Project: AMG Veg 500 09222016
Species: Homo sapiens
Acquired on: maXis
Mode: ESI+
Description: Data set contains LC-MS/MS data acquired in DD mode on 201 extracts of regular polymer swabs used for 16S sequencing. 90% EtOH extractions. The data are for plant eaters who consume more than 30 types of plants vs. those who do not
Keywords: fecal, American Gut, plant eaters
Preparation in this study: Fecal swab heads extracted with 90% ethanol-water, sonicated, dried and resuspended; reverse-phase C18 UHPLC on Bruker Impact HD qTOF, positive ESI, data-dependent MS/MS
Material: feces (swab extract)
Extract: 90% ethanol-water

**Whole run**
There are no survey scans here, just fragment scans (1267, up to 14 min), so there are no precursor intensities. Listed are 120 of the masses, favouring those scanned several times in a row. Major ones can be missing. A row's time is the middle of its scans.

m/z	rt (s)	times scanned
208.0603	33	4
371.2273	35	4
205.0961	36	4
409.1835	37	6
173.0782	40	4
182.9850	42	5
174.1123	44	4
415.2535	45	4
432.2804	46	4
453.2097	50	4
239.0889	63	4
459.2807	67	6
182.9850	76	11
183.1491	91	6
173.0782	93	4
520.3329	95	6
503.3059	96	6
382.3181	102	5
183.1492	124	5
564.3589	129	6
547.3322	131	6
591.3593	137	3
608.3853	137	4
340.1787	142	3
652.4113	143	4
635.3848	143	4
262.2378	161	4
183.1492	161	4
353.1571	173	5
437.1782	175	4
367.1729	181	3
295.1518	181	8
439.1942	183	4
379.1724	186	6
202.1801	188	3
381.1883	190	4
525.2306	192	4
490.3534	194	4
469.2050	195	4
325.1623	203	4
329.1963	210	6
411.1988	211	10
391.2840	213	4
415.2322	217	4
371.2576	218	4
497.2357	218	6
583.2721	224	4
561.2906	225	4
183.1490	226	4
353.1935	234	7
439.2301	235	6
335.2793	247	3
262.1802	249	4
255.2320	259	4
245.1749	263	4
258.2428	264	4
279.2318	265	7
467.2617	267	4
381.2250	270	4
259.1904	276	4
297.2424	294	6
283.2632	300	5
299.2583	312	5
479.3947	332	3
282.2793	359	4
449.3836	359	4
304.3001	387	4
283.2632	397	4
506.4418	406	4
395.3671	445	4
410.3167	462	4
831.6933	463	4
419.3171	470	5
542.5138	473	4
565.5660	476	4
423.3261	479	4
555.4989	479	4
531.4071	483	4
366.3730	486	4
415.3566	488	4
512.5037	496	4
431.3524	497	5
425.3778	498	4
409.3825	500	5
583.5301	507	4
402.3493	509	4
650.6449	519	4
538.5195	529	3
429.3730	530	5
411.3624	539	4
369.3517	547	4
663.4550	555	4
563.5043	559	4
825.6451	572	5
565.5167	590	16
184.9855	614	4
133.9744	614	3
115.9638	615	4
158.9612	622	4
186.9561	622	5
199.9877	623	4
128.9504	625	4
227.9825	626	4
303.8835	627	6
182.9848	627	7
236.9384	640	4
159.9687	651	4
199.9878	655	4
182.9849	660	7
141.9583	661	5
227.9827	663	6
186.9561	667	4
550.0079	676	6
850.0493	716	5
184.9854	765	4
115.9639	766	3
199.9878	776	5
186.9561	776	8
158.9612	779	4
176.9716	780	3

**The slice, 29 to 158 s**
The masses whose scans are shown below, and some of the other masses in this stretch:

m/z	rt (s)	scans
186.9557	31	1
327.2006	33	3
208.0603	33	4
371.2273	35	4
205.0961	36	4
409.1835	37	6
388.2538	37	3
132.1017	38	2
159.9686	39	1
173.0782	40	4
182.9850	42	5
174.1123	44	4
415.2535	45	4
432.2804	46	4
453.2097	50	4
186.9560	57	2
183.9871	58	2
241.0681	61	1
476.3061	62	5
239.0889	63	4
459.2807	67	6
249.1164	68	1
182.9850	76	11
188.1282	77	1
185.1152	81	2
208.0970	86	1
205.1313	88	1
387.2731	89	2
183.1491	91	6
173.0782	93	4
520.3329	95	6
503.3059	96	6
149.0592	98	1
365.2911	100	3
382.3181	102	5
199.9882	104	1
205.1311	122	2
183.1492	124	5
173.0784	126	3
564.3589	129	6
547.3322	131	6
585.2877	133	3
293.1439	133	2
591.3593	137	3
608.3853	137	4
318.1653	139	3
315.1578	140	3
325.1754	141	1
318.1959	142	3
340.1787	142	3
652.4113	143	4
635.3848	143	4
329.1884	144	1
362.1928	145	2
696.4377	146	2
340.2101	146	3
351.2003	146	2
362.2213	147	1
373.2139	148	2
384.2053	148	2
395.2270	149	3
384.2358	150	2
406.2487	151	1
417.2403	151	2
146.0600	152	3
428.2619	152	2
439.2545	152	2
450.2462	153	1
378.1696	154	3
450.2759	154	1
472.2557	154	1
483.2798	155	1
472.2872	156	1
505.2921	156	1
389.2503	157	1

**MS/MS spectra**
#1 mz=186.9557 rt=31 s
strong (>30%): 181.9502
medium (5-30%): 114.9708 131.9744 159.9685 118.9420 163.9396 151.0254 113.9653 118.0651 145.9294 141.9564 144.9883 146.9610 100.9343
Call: Reads as inorganic or metal-containing ion. Confidence 0.65.

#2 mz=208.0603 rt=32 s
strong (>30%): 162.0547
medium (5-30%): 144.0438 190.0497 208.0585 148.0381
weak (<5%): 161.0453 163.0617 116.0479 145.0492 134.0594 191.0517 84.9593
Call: Ion C10H10NO4+, likely [M+H]+ of C10H9NO4; structure open. Confidence 0.96. Class: Indoles and derivatives.
Ranked candidates for C10H9NO4 [M+H]+: 2-(7-hydroxy-2-oxo-1,3-dihydroindol-3-yl)acetic acid, O=C(O)CC1C(=O)Nc2c(O)cccc21: 14%; 2-(6-hydroxy-2-oxo-1,3-dihydroindol-3-yl)acetic acid, O=C(O)CC1C(=O)Nc2cc(O)ccc21: 5%; 2-(5-hydroxy-2-oxo-1,3-dihydroindol-3-yl)acetic acid, O=C(O)CC1C(=O)Nc2ccc(O)cc21 (in silico): 3%; something else: 78%

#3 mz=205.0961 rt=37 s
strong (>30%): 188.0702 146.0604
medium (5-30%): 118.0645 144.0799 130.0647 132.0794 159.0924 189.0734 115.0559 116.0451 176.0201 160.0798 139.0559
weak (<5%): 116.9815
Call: Likely Tryptophan, NC(Cc1c[nH]c2ccccc12)C(=O)O (C11H12N2O2, [M+H]+). Confidence 0.79. Class: Indoles and derivatives. This scan alone may not settle the call.
Ranked candidates for C11H12N2O2 [M+H]+: Tryptophan, NC(Cc1c[nH]c2ccccc12)C(=O)O: 79%; something else: 21%

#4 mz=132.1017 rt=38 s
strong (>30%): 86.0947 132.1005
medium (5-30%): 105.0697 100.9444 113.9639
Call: Composition C6H14NO2+; not identified further.

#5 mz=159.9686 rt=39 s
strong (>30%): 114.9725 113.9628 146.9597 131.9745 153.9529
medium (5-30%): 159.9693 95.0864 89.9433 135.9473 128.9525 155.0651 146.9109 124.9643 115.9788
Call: Reads as inorganic or metal-containing ion. Confidence 0.80.

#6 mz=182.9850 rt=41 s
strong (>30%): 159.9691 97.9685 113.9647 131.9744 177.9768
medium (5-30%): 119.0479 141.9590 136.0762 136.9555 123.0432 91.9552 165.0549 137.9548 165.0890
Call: Reads as inorganic or metal-containing ion. Confidence 0.80.

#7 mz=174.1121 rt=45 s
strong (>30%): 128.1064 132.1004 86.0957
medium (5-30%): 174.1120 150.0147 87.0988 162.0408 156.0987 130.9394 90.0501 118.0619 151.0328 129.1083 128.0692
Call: Ion C8H16NO3+, likely [M+H]+ of C8H15NO3; structure open. Confidence 0.93. Class: Carboxylic acids and derivatives. This scan alone may not settle the call.
Ranked candidates for C8H15NO3 [M+H]+: N-acetyl-l-leucine, CC(=O)NC(CC(C)C)C(=O)O: 17%; N-Acetyl-allo-isoleucine, CCC(C)C(NC(C)=O)C(=O)O: 11%; N-acetyl-d-norleucine, CCCCC(NC(C)=O)C(=O)O: 9%; something else: 63%

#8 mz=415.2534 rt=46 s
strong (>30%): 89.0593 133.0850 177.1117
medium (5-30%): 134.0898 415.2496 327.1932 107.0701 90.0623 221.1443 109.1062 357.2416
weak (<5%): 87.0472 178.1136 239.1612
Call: Likely Nonaethylene glycol, OCCOCCOCCOCCOCCOCCOCCOCCOCCO (C18H38O10, [M+H]+). This scan alone may not settle the call. Confidence 0.77.
Ranked candidates for C18H38O10 [M+H]+: Nonaethylene glycol, OCCOCCOCCOCCOCCOCCOCCOCCOCCO: 77%; OCCOCCOCCOCC(COCCO)COCCOCCOCCO: 3%; something else: 20%

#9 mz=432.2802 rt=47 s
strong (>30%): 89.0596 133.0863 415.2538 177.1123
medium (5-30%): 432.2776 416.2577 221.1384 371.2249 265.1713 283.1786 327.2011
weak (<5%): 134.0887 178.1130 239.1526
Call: Comes out with scan 8, and the two masses fit one molecule, C18H38O10, as [M+H]+ there and [M+NH4]+ here. Likely Nonaethylene glycol, OCCOCCOCCOCCOCCOCCOCCOCCOCCO (C18H38O10, [M+NH4]+). Confidence 0.85. Class: Organooxygen compounds.
Ranked candidates for C18H38O10 [M+NH4]+: Nonaethylene glycol, OCCOCCOCCOCCOCCOCCOCCOCCOCCO: 85%; something else: 15%

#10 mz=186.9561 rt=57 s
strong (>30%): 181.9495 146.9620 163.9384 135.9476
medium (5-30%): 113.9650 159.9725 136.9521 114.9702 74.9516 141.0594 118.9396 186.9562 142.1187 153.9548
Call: Reads as inorganic or metal-containing ion. Confidence 0.65.

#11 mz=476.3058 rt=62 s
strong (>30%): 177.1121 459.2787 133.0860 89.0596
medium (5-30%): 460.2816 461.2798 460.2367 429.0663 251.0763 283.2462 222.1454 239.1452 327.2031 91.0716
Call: Likely decaethylene glycol, OCCOCCOCCOCCOCCOCCOCCOCCOCCOCCO (C20H42O11, [M+NH4]+). Confidence 0.85. Class: Organooxygen compounds.
Ranked candidates for C20H42O11 [M+NH4]+: decaethylene glycol, OCCOCCOCCOCCOCCOCCOCCOCCOCCOCCO: 85%; something else: 15%

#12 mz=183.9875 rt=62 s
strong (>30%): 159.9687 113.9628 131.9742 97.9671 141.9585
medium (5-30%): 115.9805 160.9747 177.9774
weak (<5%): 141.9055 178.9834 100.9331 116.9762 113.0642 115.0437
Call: Reads as inorganic or metal-containing ion. Confidence 0.80.

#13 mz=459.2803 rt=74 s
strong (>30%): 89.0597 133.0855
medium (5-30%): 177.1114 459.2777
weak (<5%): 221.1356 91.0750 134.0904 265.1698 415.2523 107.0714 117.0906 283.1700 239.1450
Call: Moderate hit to decaethylene glycol, OCCOCCOCCOCCOCCOCCOCCOCCOCCOCCO; C20H42O11 as [M+H]+. The formula is firmer than the structure. Compound class: Organooxygen compounds.

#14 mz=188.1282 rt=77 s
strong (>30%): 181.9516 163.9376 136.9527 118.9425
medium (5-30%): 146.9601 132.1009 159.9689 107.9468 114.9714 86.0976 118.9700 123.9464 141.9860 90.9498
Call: Ion C9H18NO3+, likely [M+H]+ of C9H17NO3; structure open. Much of the strong signal is not assigned to this ion.

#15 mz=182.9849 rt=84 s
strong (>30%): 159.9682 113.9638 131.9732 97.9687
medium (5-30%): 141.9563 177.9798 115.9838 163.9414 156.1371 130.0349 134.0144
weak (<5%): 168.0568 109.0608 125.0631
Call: Reads as inorganic or metal-containing ion. Confidence 0.80.

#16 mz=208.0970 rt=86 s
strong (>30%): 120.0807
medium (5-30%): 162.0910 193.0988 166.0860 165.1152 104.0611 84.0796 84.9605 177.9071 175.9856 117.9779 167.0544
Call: Ion C11H14NO3+, likely [M+H]+ of C11H13NO3; structure open. This scan alone may not settle the call. Confidence 0.77.
Ranked candidates for C11H13NO3 [M+H]+: N-acetylphenylalanine, CC(=O)NC(Cc1ccccc1)C(=O)O: 18%; something else: 82%

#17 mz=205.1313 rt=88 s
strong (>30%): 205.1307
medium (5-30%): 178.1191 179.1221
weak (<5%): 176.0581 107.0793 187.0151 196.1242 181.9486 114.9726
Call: Ion C10H18N2NaO+, likely [M+Na]+ of C10H18N2O; structure open. Another ion of the same compound would help confirm this. Confidence 0.86.

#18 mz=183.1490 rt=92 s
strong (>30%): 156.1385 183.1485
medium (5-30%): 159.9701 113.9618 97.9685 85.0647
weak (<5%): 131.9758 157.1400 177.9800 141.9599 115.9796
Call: Elutes with scan 17, and the two masses fit one molecule, C10H18N2O, as [M+Na]+ there and [M+H]+ here. So this ion is probably C10H19N2O+.

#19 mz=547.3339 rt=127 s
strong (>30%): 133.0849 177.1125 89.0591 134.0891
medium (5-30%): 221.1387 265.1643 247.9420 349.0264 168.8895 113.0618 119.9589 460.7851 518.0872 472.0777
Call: Likely dodecaethylene glycol, OCCOCCOCCOCCOCCOCCOCCOCCOCCOCCOCCOCCO (C24H50O13, [M+H]+). Confidence 0.82. Class: Organooxygen compounds.
Ranked candidates for C24H50O13 [M+H]+: dodecaethylene glycol, OCCOCCOCCOCCOCCOCCOCCOCCOCCOCCOCCOCCO: 82%; something else: 18%

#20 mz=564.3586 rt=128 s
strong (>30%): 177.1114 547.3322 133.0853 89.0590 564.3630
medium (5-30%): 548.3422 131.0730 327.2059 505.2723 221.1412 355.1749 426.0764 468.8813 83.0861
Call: Elutes with scan 19, and together they fit one molecule, C24H50O13, as [M+H]+ there and [M+NH4]+ here. That would make the ion C24H54NO13+.

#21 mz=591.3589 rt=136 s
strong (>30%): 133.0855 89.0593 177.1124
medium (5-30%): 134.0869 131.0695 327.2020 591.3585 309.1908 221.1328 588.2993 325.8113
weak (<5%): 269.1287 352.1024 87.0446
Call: Formula C26H54O14, ion [M+H]+. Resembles HO-PEG13-OH (OCCOCCOCCOCCOCCOCCOCCOCCOCCOCCOCCOCCOCCO) but not peak for peak; possibly an isomer.

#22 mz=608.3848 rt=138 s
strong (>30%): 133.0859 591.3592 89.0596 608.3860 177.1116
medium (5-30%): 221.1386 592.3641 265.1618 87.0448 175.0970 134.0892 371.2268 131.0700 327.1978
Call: Appears at about the same time as scan 21, and the two masses fit one molecule, C26H54O14, as [M+H]+ there and [M+NH4]+ here. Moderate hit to HO-PEG13-OH, OCCOCCOCCOCCOCCOCCOCCOCCOCCOCCOCCOCCOCCO; C26H54O14 as [M+NH4]+. The formula is firmer than the structure.

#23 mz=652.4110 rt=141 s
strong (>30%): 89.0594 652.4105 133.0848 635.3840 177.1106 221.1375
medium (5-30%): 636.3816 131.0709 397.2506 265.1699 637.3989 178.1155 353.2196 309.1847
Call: Composition C28H62NO15+; not identified further. Confidence 1.00. Class: Organooxygen compounds.

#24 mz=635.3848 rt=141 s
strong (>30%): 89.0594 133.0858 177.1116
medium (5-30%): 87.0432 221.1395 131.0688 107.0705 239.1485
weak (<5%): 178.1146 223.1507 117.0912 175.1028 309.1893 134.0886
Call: Likely HO-PEG14-OH, OCCOCCOCCOCCOCCOCCOCCOCCOCCOCCOCCOCCOCCOCCO (C28H58O15, [M+H]+). Confidence 0.79. Class: Organooxygen compounds.
Ranked candidates for C28H58O15 [M+H]+: HO-PEG14-OH, OCCOCCOCCOCCOCCOCCOCCOCCOCCOCCOCCOCCOCCOCCO: 79%; something else: 21%

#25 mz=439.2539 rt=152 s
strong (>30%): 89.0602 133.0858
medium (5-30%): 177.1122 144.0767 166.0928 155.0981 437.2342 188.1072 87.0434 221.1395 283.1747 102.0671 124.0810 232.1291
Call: Small ions: 144.0767 C5H10N3O2+, 133.0858 C6H13O3+, 89.0602 C4H9O2+, 87.0434 C4H7O2+. Often a marker: 133.0858 (polyethylene glycol unit), 89.0602 (polyethylene glycol unit); isomers are possible.

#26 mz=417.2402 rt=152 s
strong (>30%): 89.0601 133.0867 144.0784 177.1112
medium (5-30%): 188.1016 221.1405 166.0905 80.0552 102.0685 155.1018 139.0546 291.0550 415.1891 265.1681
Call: Small ions: 139.0546 C11H7+, 89.0601 C4H9O2+. Often a marker: 89.0601 (polyethylene glycol unit); isomers are possible.

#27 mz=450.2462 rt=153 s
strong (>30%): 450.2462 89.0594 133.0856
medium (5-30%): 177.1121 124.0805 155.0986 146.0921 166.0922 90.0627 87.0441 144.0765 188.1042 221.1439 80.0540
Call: Tentative composition C22H37NNaO7+. Another ion of the same compound would help confirm this. Confidence 0.66.

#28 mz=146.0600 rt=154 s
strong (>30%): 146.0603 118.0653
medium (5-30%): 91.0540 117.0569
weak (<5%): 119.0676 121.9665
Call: Composition C9H8NO+; not identified further. Confidence 1.00.

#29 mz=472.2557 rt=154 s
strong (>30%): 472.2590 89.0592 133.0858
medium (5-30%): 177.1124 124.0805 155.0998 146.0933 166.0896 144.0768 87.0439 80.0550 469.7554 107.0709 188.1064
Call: Small ions: 133.0858 C6H13O3+, 107.0709 C4H11O3+, 89.0592 C4H9O2+, 87.0439 C4H7O2+. Often a marker: 133.0858 (polyethylene glycol unit), 89.0592 (polyethylene glycol unit); isomers are possible.

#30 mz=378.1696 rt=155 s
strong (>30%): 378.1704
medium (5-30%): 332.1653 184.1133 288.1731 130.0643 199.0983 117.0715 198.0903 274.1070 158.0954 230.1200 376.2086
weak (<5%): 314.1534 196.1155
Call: Precursor loses CH2O2 + H2O to 314.1534. Small ions: 130.0643 C9H8N+. Often a marker: 130.0643 (indole methylene); isomers are possible.

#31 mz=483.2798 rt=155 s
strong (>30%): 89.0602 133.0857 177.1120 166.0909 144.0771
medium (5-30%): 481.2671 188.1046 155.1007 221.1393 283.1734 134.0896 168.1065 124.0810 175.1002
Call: Small ions: 133.0857 C6H13O3+, 89.0602 C4H9O2+. Often a marker: 133.0857 (polyethylene glycol unit), 89.0602 (polyethylene glycol unit); isomers are possible.

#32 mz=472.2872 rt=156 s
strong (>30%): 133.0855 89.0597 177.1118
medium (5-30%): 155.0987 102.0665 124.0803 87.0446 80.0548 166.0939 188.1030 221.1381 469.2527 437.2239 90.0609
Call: Small ions: 89.0597 C4H9O2+, 87.0446 C4H7O2+. Often a marker: 89.0597 (polyethylene glycol unit); isomers are possible.

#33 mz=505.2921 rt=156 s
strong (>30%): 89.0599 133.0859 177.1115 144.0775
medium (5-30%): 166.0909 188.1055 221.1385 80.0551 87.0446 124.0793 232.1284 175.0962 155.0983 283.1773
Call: Small ions: 133.0859 C6H13O3+, 89.0599 C4H9O2+, 87.0446 C4H7O2+. Often a marker: 133.0859 (polyethylene glycol unit), 89.0599 (polyethylene glycol unit); isomers are possible.

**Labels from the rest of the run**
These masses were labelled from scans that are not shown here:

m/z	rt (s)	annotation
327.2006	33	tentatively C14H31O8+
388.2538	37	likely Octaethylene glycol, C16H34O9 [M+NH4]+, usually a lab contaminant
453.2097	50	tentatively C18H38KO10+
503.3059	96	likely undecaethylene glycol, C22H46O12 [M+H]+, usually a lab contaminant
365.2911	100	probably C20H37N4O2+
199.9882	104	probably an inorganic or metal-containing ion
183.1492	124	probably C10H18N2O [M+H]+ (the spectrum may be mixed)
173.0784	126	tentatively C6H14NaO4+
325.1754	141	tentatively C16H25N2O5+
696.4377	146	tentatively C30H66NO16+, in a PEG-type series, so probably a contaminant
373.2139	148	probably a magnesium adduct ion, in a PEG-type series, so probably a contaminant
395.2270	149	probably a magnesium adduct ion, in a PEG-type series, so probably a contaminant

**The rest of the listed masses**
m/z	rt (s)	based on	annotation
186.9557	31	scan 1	probably an inorganic or metal-containing ion
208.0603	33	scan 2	probably C10H9NO4 [M+H]+
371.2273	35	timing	probably [M+H]+ of the molecule that gives 388.2538 (likely Octaethylene glycol), usually a lab contaminant
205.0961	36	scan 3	likely Tryptophan, C11H12N2O2 [M+H]+
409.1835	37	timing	probably [M+K]+ of the molecule that gives 388.2538 (likely Octaethylene glycol), usually a lab contaminant
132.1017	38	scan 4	probably C6H14NO2+
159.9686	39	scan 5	probably an inorganic or metal-containing ion
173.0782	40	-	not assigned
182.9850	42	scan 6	probably an inorganic or metal-containing ion
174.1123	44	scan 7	probably C8H15NO3 [M+H]+
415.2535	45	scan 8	likely Nonaethylene glycol, C18H38O10 [M+H]+, usually a lab contaminant
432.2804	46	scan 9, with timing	probably [M+NH4]+ of the molecule that gives 415.2535 (likely Nonaethylene glycol), usually a lab contaminant
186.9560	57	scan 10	probably an inorganic or metal-containing ion
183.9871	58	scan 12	probably an inorganic or metal-containing ion
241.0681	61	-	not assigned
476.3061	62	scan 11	likely decaethylene glycol, C20H42O11 [M+NH4]+, usually a lab contaminant
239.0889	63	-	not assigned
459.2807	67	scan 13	tentatively decaethylene glycol or an isomer, C20H42O11 [M+H]+, usually a lab contaminant
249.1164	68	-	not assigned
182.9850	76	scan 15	probably an inorganic or metal-containing ion
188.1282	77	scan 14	probably C9H17NO3 [M+H]+ (the spectrum may be mixed)
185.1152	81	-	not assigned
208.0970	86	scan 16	probably C11H13NO3 [M+H]+
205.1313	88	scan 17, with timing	probably [M+Na]+ of the molecule that gives 183.1491 (C10H18N2O)
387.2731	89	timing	probably [2M+Na]+ of the molecule that gives 183.1491 (C10H18N2O)
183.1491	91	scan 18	probably C10H18N2O [M+H]+
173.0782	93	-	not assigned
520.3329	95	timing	probably [M+NH4]+ of the molecule that gives 503.3059 (likely undecaethylene glycol), usually a lab contaminant
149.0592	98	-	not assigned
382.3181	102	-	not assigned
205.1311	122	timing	probably [M+Na]+ of the molecule that gives 183.1492 (C10H18N2O)
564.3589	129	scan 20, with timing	probably [M+NH4]+ of the molecule that gives 547.3322 (likely dodecaethylene glycol), usually a lab contaminant
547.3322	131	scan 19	likely dodecaethylene glycol, C24H50O13 [M+H]+, usually a lab contaminant
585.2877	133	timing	probably [M+K]+ of the molecule that gives 547.3322 (likely dodecaethylene glycol), usually a lab contaminant
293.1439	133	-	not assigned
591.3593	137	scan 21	tentatively HO-PEG13-OH or an isomer, C26H54O14 [M+H]+, usually a lab contaminant
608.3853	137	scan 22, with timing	probably [M+NH4]+ of the molecule that gives 591.3593 (tentatively HO-PEG13-OH or an isomer), usually a lab contaminant
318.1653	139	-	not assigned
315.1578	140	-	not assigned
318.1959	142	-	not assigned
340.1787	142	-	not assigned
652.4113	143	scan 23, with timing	probably [M+NH4]+ of the molecule that gives 635.3848 (likely HO-PEG14-OH), usually a lab contaminant
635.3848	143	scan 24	likely HO-PEG14-OH, C28H58O15 [M+H]+, usually a lab contaminant
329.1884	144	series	probably a PEG-type polymer or detergent, one of a series 44.026 Da apart in neutral mass
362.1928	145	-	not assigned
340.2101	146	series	probably a PEG-type polymer or detergent, one of a series 44.026 Da apart in neutral mass
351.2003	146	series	probably a PEG-type polymer or detergent, one of a series 44.026 Da apart in neutral mass
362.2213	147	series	probably a PEG-type polymer or detergent, one of a series 44.026 Da apart in neutral mass
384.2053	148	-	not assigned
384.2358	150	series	probably a PEG-type polymer or detergent, one of a series 44.026 Da apart in neutral mass
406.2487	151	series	probably a PEG-type polymer or detergent, one of a series 44.026 Da apart in neutral mass
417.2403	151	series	probably a PEG-type polymer or detergent, one of a series 44.026 Da apart in neutral mass
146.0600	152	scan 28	C9H8NO+
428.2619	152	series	probably a PEG-type polymer or detergent, one of a series 44.026 Da apart in neutral mass
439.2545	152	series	probably a PEG-type polymer or detergent, one of a series 44.026 Da apart in neutral mass
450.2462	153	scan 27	tentatively C22H37NNaO7+
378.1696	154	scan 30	not assigned
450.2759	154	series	probably a PEG-type polymer or detergent, one of a series 44.026 Da apart in neutral mass
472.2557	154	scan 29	not assigned
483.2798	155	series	probably a PEG-type polymer or detergent, one of a series 44.026 Da apart in neutral mass
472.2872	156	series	probably a PEG-type polymer or detergent, one of a series 44.026 Da apart in neutral mass
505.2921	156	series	probably a PEG-type polymer or detergent, one of a series 44.026 Da apart in neutral mass
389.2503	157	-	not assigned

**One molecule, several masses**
- At 37 s, 3 masses probably come from one molecule, likely Octaethylene glycol (C16H34O9), usually a lab contaminant: 388.2538 [M+NH4]+, 371.2273 [M+H]+ and 409.1835 [M+K]+.
- At 45 s, 2 masses probably come from one molecule, likely Nonaethylene glycol (C18H38O10), usually a lab contaminant: 415.2535 [M+H]+ and 432.2804 [M+NH4]+.
- At 91 s, 3 masses probably come from one molecule, C10H18N2O: 183.1491 [M+H]+, 205.1313 [M+Na]+ and 387.2731 [2M+Na]+.
- At 96 s, 2 masses probably come from one molecule, likely undecaethylene glycol (C22H46O12), usually a lab contaminant: 503.3059 [M+H]+ and 520.3329 [M+NH4]+.
- At 124 s, 2 masses probably come from one molecule, C10H18N2O: 183.1492 [M+H]+ and 205.1311 [M+Na]+.
- At 131 s, 3 masses probably come from one molecule, likely dodecaethylene glycol (C24H50O13), usually a lab contaminant: 547.3322 [M+H]+, 564.3589 [M+NH4]+ and 585.2877 [M+K]+.
- At 137 s, 2 masses probably come from one molecule, tentatively HO-PEG13-OH or an isomer (C26H54O14), usually a lab contaminant: 591.3593 [M+H]+ and 608.3853 [M+NH4]+.
- At 143 s, 2 masses probably come from one molecule, likely HO-PEG14-OH (C28H58O15), usually a lab contaminant: 635.3848 [M+H]+ and 652.4113 [M+NH4]+.